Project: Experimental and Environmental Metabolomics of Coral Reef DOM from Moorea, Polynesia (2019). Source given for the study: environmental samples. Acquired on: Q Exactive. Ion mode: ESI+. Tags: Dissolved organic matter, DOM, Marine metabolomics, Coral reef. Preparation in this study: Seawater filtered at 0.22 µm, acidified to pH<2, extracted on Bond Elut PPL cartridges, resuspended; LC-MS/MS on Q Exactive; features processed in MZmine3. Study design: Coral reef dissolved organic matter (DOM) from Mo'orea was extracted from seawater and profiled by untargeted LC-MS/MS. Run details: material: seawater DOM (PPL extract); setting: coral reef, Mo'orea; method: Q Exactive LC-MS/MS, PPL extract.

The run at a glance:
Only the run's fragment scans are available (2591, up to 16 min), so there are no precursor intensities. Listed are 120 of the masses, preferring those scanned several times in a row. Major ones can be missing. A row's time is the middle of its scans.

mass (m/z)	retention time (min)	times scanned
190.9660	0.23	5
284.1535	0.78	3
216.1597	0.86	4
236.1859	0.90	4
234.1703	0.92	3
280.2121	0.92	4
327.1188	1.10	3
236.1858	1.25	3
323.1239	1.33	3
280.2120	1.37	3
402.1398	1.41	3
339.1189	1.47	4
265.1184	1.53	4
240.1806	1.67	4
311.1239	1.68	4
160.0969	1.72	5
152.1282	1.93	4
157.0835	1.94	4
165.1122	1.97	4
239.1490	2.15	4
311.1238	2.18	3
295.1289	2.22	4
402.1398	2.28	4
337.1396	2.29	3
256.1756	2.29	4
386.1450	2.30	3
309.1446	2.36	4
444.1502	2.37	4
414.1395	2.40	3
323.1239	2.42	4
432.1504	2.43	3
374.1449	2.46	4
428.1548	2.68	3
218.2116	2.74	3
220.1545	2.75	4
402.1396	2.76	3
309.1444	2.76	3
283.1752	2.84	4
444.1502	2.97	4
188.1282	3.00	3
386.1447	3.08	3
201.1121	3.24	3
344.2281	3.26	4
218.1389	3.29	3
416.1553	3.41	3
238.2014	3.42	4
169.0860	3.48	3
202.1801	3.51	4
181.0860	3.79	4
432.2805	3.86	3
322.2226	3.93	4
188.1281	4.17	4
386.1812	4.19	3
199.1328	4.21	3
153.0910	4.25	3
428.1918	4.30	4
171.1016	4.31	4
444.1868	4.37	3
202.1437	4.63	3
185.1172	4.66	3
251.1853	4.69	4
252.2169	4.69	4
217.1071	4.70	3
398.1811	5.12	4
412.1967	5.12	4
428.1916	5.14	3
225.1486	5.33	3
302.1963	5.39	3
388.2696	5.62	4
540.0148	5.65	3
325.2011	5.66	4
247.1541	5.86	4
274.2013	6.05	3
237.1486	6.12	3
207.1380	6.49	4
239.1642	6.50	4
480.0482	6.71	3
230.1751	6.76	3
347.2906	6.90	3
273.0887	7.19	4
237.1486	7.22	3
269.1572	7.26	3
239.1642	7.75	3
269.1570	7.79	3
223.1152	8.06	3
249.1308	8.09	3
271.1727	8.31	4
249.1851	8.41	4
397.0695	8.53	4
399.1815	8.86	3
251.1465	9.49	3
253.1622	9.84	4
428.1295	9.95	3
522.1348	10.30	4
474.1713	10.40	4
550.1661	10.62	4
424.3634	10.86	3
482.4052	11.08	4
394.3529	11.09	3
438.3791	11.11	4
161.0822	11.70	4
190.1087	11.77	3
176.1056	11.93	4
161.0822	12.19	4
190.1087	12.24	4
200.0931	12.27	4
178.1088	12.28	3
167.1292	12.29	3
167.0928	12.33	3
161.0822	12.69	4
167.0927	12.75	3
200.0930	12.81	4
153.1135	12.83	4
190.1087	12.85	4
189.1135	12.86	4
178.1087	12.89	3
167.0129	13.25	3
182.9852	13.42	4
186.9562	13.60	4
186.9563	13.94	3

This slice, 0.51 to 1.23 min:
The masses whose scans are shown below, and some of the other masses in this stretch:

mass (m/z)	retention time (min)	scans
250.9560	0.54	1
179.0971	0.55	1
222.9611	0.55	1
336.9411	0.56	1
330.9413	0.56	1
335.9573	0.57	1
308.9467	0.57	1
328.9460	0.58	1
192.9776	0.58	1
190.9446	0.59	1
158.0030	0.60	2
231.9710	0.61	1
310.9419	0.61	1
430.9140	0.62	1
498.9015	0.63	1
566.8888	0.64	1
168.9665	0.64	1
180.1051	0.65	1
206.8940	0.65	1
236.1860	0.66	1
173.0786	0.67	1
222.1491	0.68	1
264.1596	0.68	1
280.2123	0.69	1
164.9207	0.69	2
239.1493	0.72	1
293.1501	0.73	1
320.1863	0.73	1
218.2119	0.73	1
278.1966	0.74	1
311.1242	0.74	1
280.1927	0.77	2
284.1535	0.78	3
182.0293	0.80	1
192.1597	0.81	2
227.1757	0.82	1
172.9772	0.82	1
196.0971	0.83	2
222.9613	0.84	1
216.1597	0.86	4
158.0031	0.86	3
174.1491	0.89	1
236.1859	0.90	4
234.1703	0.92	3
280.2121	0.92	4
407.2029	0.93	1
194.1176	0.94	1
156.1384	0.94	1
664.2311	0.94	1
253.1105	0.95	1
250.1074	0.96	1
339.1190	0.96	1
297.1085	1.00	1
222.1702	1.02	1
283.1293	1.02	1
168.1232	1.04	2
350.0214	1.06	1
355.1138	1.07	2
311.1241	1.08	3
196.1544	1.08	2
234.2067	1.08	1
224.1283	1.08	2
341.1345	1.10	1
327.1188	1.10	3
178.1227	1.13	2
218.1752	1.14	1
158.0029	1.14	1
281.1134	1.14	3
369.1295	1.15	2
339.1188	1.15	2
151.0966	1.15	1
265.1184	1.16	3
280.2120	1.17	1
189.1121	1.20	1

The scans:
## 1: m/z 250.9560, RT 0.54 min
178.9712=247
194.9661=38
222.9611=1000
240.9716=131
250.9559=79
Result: Reads as inorganic or metal-containing ion. Estimated probability 0.80.

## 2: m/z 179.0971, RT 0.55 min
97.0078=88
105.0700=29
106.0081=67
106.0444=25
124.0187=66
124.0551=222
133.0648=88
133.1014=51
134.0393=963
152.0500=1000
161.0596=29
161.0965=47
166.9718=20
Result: Precursor loses C2H7N to 134.0393.

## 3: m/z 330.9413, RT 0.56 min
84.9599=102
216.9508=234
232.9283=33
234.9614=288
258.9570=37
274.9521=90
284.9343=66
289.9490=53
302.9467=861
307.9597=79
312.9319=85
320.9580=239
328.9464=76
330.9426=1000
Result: Reads as inorganic or metal-containing ion. Estimated probability 0.80.

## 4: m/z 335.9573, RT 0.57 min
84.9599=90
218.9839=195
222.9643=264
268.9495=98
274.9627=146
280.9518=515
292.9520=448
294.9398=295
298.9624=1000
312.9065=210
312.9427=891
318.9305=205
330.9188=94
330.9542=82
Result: Reads as inorganic or metal-containing ion. Estimated probability 0.80.

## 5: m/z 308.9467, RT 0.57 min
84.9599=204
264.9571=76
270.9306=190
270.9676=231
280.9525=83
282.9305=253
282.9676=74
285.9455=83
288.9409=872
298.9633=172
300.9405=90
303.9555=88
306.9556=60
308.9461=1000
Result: Reads as inorganic or metal-containing ion. Estimated probability 0.80.

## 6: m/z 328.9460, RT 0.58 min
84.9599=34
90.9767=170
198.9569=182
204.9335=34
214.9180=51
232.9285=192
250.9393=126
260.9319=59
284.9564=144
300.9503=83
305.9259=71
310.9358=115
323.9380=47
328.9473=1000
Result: Reads as inorganic or metal-containing ion. Estimated probability 0.80.

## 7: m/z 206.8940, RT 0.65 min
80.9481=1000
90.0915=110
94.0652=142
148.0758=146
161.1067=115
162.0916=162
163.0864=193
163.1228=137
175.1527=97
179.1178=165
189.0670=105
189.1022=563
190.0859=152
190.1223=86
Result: Reads as salt cluster ion (CHO2Cl2Na4+). A better scan would help confirm this. Estimated probability 0.93.

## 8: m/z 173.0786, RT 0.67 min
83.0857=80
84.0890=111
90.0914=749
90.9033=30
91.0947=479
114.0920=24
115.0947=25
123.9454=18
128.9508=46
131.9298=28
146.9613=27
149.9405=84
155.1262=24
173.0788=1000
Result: Reads as inorganic or metal-containing ion. A better scan would help confirm this. Estimated probability 0.78.

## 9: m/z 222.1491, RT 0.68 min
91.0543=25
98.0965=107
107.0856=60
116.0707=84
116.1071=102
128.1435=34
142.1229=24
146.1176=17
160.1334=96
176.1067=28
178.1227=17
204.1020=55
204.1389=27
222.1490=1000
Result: The ion is C13H20NO2+. Estimated probability 0.99.
Assigned peaks:
- 91.0543 = C7H7+
- 98.0965 = C6H12N+
- 107.0856 = C8H11+
- 116.0707 = C5H10NO2+
- 116.1071 = C6H14NO+
- 142.1229 = C8H16NO+ loss of C5H4O
- 146.1176 = C7H16NO2+ loss of C6H4
- 176.1067 = C11H14NO+ loss of C2H6O
- 178.1227 = C11H16NO+ loss of C2H4O
- 204.1389 = C13H18NO+ loss of H2O
- 222.1490 = C13H20NO2+ (precursor)

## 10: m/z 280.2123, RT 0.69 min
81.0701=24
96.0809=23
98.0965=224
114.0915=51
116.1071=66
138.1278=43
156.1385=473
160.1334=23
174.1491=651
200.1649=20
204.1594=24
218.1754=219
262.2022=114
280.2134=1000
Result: Ion C13H30NO5+, likely [M+H]+ of C13H29NO5; structure open. Estimated probability 0.99.
Assigned peaks:
- 98.0965 = C6H12N+
- 114.0915 = C6H12NO+
- 116.1071 = C6H14NO+
- 138.1278 = C9H16N+
- 174.1491 = C9H20NO2+
- 218.1754 = C11H24NO3+ loss of C2H6O2
- 262.2022 = C13H28NO4+ loss of H2O
- 280.2134 = C13H30NO5+ (precursor)

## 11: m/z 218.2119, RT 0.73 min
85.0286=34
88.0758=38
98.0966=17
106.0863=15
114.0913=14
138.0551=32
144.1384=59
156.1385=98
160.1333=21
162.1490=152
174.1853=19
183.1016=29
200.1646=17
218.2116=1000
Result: The ion is C12H28NO2+. Estimated probability 0.96.
Assigned peaks:
- 88.0758 = C4H10NO+
- 98.0966 = C6H12N+
- 106.0863 = C4H12NO2+
- 114.0913 = C6H12NO+
- 144.1384 = C8H18NO+ loss of C4H10O
- 156.1385 = C9H18NO+
- 160.1333 = C8H18NO2+ loss of C4H10
- 162.1490 = C8H20NO2+ loss of C4H8
- 174.1853 = C10H24NO+ loss of C2H4O
- 218.2116 = C12H28NO2+ (precursor)

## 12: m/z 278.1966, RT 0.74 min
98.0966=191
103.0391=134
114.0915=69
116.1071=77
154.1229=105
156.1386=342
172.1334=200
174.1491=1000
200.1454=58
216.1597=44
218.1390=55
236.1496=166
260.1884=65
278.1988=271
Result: The ion is C13H28NO5+. Estimated probability 0.97. Class: Carboxylic acids and derivatives.
Assigned peaks:
- 98.0966 = C6H12N+
- 103.0391 = C4H7O3+
- 114.0915 = C6H12NO+
- 116.1071 = C6H14NO+
- 156.1386 = C9H18NO+
- 172.1334 = C9H18NO2+
- 174.1491 = C9H20NO2+
- 216.1597 = C11H22NO3+ loss of C2H6O2
- 218.1390 = C10H20NO4+ loss of C3H8O
- 236.1496 = C10H22NO5+ loss of C3H6
- 278.1988 = C13H28NO5+ (precursor)

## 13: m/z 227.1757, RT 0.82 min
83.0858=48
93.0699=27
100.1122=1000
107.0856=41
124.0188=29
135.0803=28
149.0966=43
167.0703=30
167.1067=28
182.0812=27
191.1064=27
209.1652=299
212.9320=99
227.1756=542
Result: Tentatively 1,8-diazacyclotetradecane-2,7-dione, O=C1CCCCC(=O)NCCCCCCN1 (C12H22N2O2, [M+H]+). Estimated probability 0.58.
Assigned peaks:
- 83.0858 = C6H11+
- 100.1122 = C6H14N+
- 107.0856 = C8H11+
- 149.0966 = C10H13O+
- 209.1652 = C12H21N2O+ loss of H2O
- 227.1756 = C12H23N2O2+ (precursor)
Ranked candidates for C12H22N2O2 [M+H]+:
- 1,8-diazacyclotetradecane-2,7-dione, O=C1CCCCC(=O)NCCCCCCN1, p=0.58
- something else, p=0.42

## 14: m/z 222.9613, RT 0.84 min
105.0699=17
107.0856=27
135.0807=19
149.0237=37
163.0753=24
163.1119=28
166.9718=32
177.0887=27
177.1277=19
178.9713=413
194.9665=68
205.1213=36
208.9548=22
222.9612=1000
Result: Precursor loses CO to 194.9665, CO2 to 178.9713.

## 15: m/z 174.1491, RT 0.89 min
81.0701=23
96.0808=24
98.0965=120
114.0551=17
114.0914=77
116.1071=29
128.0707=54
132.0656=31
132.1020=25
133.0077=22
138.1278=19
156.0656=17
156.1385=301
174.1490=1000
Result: The ion is C9H20NO2+. Estimated probability 1.00.
Assigned peaks:
- 81.0701 = C6H9+
- 96.0808 = C6H10N+
- 98.0965 = C6H12N+ loss of C3H8O2
- 114.0914 = C6H12NO+ loss of C3H8O
- 116.1071 = C6H14NO+ loss of C3H6O
- 132.1020 = C6H14NO2+ loss of C3H6
- 138.1278 = C9H16N+ loss of 2 H2O
- 156.1385 = C9H18NO+ loss of H2O
- 174.1490 = C9H20NO2+ (precursor)

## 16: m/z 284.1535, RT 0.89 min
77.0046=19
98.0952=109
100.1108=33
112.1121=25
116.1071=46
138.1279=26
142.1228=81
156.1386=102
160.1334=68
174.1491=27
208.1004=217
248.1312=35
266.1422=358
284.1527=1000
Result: Ion formula probably C11H26NO5S+. Estimated probability 0.88.
Assigned peaks:
- 77.0046 = C2H5OS+
- 112.1121 = C7H14N+
- 116.1071 = C6H14NO+
- 138.1279 = C9H16N+
- 142.1228 = C8H16NO+
- 156.1386 = C9H18NO+
- 160.1334 = C8H18NO2+
- 174.1491 = C9H20NO2+
- 208.1004 = C8H18NO3S+ loss of C3H8O2
- 248.1312 = C11H22NO3S+ loss of 2 H2O
- 266.1422 = C11H24NO4S+ loss of H2O
- 284.1527 = C11H26NO5S+ (precursor)

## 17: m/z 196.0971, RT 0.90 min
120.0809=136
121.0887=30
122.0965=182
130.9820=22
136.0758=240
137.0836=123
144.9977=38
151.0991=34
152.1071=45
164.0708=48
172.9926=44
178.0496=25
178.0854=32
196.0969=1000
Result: The ion is C10H14NO3+. Estimated probability 0.97.
Assigned peaks:
- 120.0809 = C8H10N+ loss of C2H4O3
- 122.0965 = C8H12N+ loss of C2H2O3
- 136.0758 = C8H10NO+ loss of C2H4O2
- 137.0836 = C8H11NO+•
- 151.0991 = C9H13NO+•
- 152.1071 = C9H14NO+ loss of CO2
- 164.0708 = C9H10NO2+ loss of CH4O
- 178.0854 = C10H12NO2+ loss of H2O
- 196.0969 = C10H14NO3+ (precursor)

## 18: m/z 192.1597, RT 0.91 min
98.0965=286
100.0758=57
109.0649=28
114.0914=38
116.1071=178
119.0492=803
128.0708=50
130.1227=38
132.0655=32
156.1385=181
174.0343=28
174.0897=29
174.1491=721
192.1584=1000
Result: Likely Triisopropanolamine, CC(O)CN(CC(C)O)CC(C)O (C9H21NO3, [M+H]+). Estimated probability 0.70.
Assigned peaks:
- 98.0965 = C6H12N+
- 100.0758 = C5H10NO+
- 114.0914 = C6H12NO+
- 116.1071 = C6H14NO+ loss of C3H8O2
- 130.1227 = C7H16NO+ loss of C2H6O2
- 156.1385 = C9H18NO+ loss of 2 H2O
- 174.1491 = C9H20NO2+ loss of H2O
- 192.1584 = C9H22NO3+ (precursor)
Ranked candidates for C9H21NO3 [M+H]+:
- Triisopropanolamine, CC(O)CN(CC(C)O)CC(C)O, p=0.70
- something else, p=0.30

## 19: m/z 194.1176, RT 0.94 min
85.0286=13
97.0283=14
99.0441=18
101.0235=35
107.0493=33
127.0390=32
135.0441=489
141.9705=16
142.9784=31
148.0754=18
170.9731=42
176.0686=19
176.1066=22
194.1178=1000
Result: The ion is C11H16NO2+. Estimated probability 1.00.
Assigned peaks:
- 107.0493 = C7H7O+ loss of C4H9NO
- 135.0441 = C8H7O2+ loss of C3H9N
- 176.1066 = C11H14NO+ loss of H2O
- 194.1178 = C11H16NO2+ (precursor)

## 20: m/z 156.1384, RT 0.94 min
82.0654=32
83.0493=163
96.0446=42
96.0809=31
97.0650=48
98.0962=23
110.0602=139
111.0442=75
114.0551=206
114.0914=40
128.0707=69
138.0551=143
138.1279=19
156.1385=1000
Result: The ion is C9H18NO+. Possibly formed in the source.

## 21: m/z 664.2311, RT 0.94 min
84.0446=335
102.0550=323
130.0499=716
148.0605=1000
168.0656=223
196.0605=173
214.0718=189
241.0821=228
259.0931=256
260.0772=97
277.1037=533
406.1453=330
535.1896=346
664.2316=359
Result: Ion C25H38N5O16+, likely [M+H]+ of C25H37N5O16; structure open. Estimated probability 0.99.
Assigned peaks:
- 84.0446 = C4H6NO+
- 102.0550 = C4H8NO2+
- 130.0499 = C5H8NO3+
- 148.0605 = C5H10NO4+
- 168.0656 = C8H10NO3+
- 196.0605 = C9H10NO4+
- 241.0821 = C10H13N2O5+
- 259.0931 = C10H15N2O6+
- 277.1037 = C10H17N2O7+
- 406.1453 = C15H24N3O10+
- 535.1896 = C20H31N4O13+
- 664.2316 = C25H38N5O16+ (precursor)
Ranked candidates for C25H37N5O16 [M+H]+:
- gamma-Glu-gamma-Glu-gamma-Glu-gamma-Glu-Glu, NC(CCC(=O)NC(CCC(=O)NC(CCC(=O)NC(CCC(=O)NC(CCC(=O)O)C(=O)O)C(=O)O)C(=O)O)C(=O)O)C(=O)O, p=0.23
- NC(CCC(=O)NC(CCC(=O)O)C(=O)NC(CCC(=O)NC(CCC(=O)NC(CCC(=O)O)C(=O)O)C(=O)O)C(=O)O)C(=O)O, p=0.06
- NC(CCC(=O)NC(CCC(=O)NC(CCC(=O)O)C(=O)NC(CCC(=O)NC(CCC(=O)O)C(=O)O)C(=O)O)C(=O)O)C(=O)O, p=0.04
- NC(CCC(=O)NC(CCC(=O)NC(CCC(=O)O)C(=O)NC(CCC(=O)O)C(=O)NC(CCC(=O)O)C(=O)O)C(=O)O)C(=O)O, p=0.04
- something else, p=0.63

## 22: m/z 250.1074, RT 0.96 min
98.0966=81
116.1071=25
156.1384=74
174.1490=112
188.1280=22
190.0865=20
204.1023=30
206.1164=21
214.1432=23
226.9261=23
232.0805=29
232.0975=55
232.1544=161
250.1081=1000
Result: The ion is C13H16NO4+. A better scan would help confirm this.

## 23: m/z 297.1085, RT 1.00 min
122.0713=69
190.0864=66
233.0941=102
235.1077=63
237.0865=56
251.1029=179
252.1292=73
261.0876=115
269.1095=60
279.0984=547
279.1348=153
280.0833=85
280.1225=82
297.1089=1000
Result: The ion is C13H17N2O6+. Estimated probability 1.00.
Assigned peaks:
- 190.0864 = C11H12NO2+
- 235.1077 = C12H15N2O3+ loss of CH2O3
- 237.0865 = C11H13N2O4+ loss of C2H4O2
- 251.1029 = C12H15N2O4+ loss of CH2O2
- 261.0876 = C13H13N2O4+ loss of 2 H2O
- 279.0984 = C13H15N2O5+ loss of H2O
- 297.1089 = C13H17N2O6+ (precursor)

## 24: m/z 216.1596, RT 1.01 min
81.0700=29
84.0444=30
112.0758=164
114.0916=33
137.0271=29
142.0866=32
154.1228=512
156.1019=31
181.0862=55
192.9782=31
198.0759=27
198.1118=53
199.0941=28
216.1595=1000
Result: The ion is C11H22NO3+. Estimated probability 1.00.
Assigned peaks:
- 81.0700 = C6H9+
- 84.0444 = C4H6NO+
- 112.0758 = C6H10NO+
- 114.0916 = C6H12NO+
- 142.0866 = C7H12NO2+ loss of C4H10O
- 154.1228 = C9H16NO+ loss of C2H6O2
- 156.1019 = C8H14NO2+ loss of C3H8O
- 216.1595 = C11H22NO3+ (precursor)

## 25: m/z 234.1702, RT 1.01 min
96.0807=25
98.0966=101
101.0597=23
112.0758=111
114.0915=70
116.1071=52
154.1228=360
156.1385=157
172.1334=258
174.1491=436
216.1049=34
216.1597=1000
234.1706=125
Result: Ion C11H24NO4+, likely [M+H]+ of C11H23NO4; structure open. Estimated probability 0.96.
Assigned peaks:
- 98.0966 = C6H12N+
- 112.0758 = C6H10NO+
- 114.0915 = C6H12NO+
- 116.1071 = C6H14NO+
- 154.1228 = C9H16NO+
- 156.1385 = C9H18NO+ loss of C2H6O3
- 172.1334 = C9H18NO2+ loss of C2H6O2
- 174.1491 = C9H20NO2+ loss of C2H4O2
- 216.1597 = C11H22NO3+ loss of H2O
- 234.1706 = C11H24NO4+ (precursor)

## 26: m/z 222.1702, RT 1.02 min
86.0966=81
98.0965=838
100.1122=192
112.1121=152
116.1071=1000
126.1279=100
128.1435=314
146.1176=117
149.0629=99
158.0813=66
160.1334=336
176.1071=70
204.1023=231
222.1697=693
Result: Ion C10H24NO4+, likely [M+H]+ of C10H23NO4; structure open. Estimated probability 0.94.
Assigned peaks:
- 86.0966 = C5H12N+
- 98.0965 = C6H12N+
- 100.1122 = C6H14N+
- 112.1121 = C7H14N+
- 116.1071 = C6H14NO+
- 126.1279 = C8H16N+
- 128.1435 = C8H18N+ loss of C2H6O4
- 146.1176 = C7H16NO2+ loss of C3H8O2
- 160.1334 = C8H18NO2+ loss of C2H6O2
- 222.1697 = C10H24NO4+ (precursor)
Ranked candidates for C10H23NO4 [M+H]+:
- 2-[2-[ethyl-[2-(2-hydroxyethoxy)ethyl]amino]ethoxy]ethanol, CCN(CCOCCO)CCOCCO, p=0.10
- CC(O)CN(CCOCCO)CC(C)O (in silico), p=0.07
- something else, p=0.83

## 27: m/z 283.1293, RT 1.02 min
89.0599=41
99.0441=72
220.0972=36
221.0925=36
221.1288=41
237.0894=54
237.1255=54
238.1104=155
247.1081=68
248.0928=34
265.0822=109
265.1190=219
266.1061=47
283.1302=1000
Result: The ion is C13H19N2O5+. Estimated probability 0.91.
Assigned peaks:
- 89.0599 = C4H9O2+
- 99.0441 = C5H7O2+
- 220.0972 = C12H14NO3+ loss of CH5NO2
- 221.0925 = C11H13N2O3+ loss of C2H6O2
- 221.1288 = C12H17N2O2+ loss of CH2O3
- 247.1081 = C13H15N2O3+ loss of 2 H2O
- 248.0928 = C13H14NO4+ loss of H2O + NH3
- 265.1190 = C13H17N2O4+ loss of H2O
- 283.1302 = C13H19N2O5+ (precursor)

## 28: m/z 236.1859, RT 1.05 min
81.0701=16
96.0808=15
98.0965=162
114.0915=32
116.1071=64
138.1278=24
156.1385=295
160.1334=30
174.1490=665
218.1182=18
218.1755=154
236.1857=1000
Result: Ion C11H26NO4+, likely [M+H]+ of C11H25NO4; structure open. Estimated probability 0.99.
Assigned peaks:
- 98.0965 = C6H12N+
- 114.0915 = C6H12NO+
- 116.1071 = C6H14NO+
- 156.1385 = C9H18NO+
- 160.1334 = C8H18NO2+ loss of C3H8O2
- 174.1490 = C9H20NO2+ loss of C2H6O2
- 218.1755 = C11H24NO3+ loss of H2O
- 236.1857 = C11H26NO4+ (precursor)
Ranked candidates for C11H25NO4 [M+H]+:
- CC(O)CN(CC(C)O)CC(C)OCCO, p=0.38
- something else, p=0.62

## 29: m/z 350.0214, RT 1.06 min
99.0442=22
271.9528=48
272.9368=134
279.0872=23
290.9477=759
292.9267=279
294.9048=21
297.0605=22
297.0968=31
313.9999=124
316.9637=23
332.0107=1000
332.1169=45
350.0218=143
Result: Precursor loses H2O to 332.0107, 2 H2O to 313.9999, C3H9N to 290.9477.

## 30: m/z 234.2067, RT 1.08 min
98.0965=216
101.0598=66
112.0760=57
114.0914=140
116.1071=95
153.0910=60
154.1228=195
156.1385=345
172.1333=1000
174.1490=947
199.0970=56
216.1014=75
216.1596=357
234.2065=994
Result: Ion C12H28NO3+, likely [M+H]+ of C12H27NO3; structure open. Estimated probability 0.73.
Assigned peaks:
- 98.0965 = C6H12N+
- 101.0598 = C5H9O2+
- 112.0760 = C6H10NO+
- 114.0914 = C6H12NO+
- 116.1071 = C6H14NO+
- 154.1228 = C9H16NO+
- 156.1385 = C9H18NO+
- 172.1333 = C9H18NO2+
- 174.1490 = C9H20NO2+ loss of C3H8O
- 234.2065 = C12H28NO3+ (precursor)

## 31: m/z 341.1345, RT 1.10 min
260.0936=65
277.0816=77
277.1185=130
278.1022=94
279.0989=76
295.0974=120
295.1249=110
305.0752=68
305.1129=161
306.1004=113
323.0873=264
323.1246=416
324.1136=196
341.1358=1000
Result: Ion C15H21N2O7+, likely [M+H]+ of C15H20N2O7; structure open.

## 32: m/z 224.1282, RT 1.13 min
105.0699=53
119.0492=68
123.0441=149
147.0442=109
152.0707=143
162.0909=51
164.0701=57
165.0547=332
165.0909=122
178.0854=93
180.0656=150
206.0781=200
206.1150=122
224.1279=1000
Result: The ion is C12H18NO3+. Estimated probability 1.00.
Assigned peaks:
- 105.0699 = C8H9+
- 119.0492 = C8H7O+
- 123.0441 = C7H7O2+
- 147.0442 = C9H7O2+
- 152.0707 = C8H10NO2+ loss of C4H8O
- 162.0909 = C10H12NO+ loss of C2H6O2
- 164.0701 = C9H10NO2+ loss of C3H8O
- 165.0547 = C9H9O3+ loss of C3H9N
- 165.0909 = C10H13O2+ loss of C2H5NO
- 178.0854 = C10H12NO2+ loss of C2H6O
- 180.0656 = C9H10NO3+ loss of C3H8
- 224.1279 = C12H18NO3+ (precursor)

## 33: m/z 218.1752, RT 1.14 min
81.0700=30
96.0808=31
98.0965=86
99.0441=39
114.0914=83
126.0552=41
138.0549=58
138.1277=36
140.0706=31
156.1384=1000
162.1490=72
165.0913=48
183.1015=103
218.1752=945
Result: Ion C11H24NO3+, likely [M+H]+ of C11H23NO3; structure open. Estimated probability 0.88.
Assigned peaks:
- 98.0965 = C6H12N+
- 114.0914 = C6H12NO+
- 156.1384 = C9H18NO+ loss of C2H6O2
- 162.1490 = C8H20NO2+ loss of C3H4O
- 218.1752 = C11H24NO3+ (precursor)

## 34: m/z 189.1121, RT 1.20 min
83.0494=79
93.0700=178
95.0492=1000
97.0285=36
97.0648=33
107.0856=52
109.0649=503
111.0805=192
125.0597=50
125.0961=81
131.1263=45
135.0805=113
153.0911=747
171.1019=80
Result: The ion is C9H17O4+. Estimated probability 1.00.
Assigned peaks:
- 83.0494 = C5H7O+
- 93.0700 = C7H9+
- 95.0492 = C6H7O+
- 107.0856 = C8H11+
- 109.0649 = C7H9O+
- 111.0805 = C7H11O+ loss of C2H6O3
- 125.0597 = C7H9O2+
- 125.0961 = C8H13O+ loss of CH2O2 + H2O
- 135.0805 = C9H11O+ loss of 3 H2O
- 153.0911 = C9H13O2+ loss of 2 H2O
- 171.1019 = C9H15O3+ loss of H2O

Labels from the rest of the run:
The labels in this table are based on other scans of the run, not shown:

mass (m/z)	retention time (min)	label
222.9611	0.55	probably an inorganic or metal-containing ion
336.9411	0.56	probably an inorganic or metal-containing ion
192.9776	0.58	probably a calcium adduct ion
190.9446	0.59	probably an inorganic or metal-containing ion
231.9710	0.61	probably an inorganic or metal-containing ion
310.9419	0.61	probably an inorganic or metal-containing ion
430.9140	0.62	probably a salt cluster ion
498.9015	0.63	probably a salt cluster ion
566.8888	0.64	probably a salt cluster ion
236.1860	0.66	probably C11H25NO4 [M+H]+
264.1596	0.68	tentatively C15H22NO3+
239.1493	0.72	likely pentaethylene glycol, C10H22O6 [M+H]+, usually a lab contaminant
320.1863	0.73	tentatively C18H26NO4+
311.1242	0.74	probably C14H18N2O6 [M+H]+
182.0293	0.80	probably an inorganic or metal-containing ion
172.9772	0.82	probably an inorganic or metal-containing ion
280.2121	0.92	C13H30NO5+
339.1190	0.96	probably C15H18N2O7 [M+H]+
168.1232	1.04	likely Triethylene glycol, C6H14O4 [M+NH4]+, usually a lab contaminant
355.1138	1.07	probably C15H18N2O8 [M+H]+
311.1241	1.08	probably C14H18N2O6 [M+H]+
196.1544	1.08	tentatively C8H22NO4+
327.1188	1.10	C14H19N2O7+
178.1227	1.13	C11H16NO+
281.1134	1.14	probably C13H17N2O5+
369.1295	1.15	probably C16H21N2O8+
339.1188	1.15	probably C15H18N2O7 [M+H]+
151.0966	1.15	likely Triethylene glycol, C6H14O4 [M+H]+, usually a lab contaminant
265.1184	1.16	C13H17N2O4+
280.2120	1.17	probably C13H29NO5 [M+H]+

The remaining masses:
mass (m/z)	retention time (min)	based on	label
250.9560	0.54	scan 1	probably an inorganic or metal-containing ion
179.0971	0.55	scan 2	not assigned
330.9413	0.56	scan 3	probably an inorganic or metal-containing ion
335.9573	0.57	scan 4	probably an inorganic or metal-containing ion
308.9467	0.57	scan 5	probably an inorganic or metal-containing ion
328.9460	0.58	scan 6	probably an inorganic or metal-containing ion
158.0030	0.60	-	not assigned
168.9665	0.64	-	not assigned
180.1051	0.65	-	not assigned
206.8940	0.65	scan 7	probably a salt cluster ion
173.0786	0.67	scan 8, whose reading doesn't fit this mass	not assigned
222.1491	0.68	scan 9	C13H20NO2+
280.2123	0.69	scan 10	probably C13H29NO5 [M+H]+
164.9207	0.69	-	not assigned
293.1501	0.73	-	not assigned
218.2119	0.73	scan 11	C12H28NO2+
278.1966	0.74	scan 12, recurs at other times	C13H28NO5+ (perhaps background, or a peak's tail)
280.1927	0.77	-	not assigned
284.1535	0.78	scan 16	tentatively C11H26NO5S+
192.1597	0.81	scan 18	likely Triisopropanolamine, C9H21NO3 [M+H]+, usually a lab contaminant
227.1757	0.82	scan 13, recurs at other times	tentatively 1,8-diazacyclotetradecane-2,7-dione, C12H22N2O2 [M+H]+, usually a lab contaminant (perhaps background, or a peak's tail)
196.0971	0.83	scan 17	C10H14NO3+
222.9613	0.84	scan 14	not assigned
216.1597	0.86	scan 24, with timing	probably [M+H-H2O]+ of the molecule that gives 234.1703 (C11H23NO4)
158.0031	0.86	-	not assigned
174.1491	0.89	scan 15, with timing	probably [M+H-H2O]+ of the molecule that gives 192.1597 (likely Triisopropanolamine), usually a lab contaminant
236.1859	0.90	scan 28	probably C11H25NO4 [M+H]+
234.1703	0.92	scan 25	probably C11H23NO4 [M+H]+
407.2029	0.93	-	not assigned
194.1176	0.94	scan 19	C11H16NO2+
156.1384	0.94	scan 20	probably C9H18NO+
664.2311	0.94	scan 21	probably C25H37N5O16 [M+H]+
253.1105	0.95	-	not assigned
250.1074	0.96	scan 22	probably C13H16NO4+
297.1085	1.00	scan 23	C13H17N2O6+
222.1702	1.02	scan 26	probably C10H23NO4 [M+H]+
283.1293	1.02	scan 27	C13H19N2O5+
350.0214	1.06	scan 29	not assigned
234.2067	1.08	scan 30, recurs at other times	probably C12H27NO3 [M+H]+ (perhaps background, or a peak's tail)
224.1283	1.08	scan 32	C12H18NO3+
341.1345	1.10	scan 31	probably C15H20N2O7 [M+H]+
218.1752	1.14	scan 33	probably C11H23NO3 [M+H]+
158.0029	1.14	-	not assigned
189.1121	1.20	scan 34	C9H17O4+

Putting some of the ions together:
- At 0.81 min, 2 masses probably come from one molecule, likely Triisopropanolamine (C9H21NO3), usually a lab contaminant: 192.1597 [M+H]+ and 174.1491 [M+H-H2O]+.
- At 0.92 min, 2 masses probably come from one molecule, C11H23NO4: 234.1703 [M+H]+ and 216.1597 [M+H-H2O]+.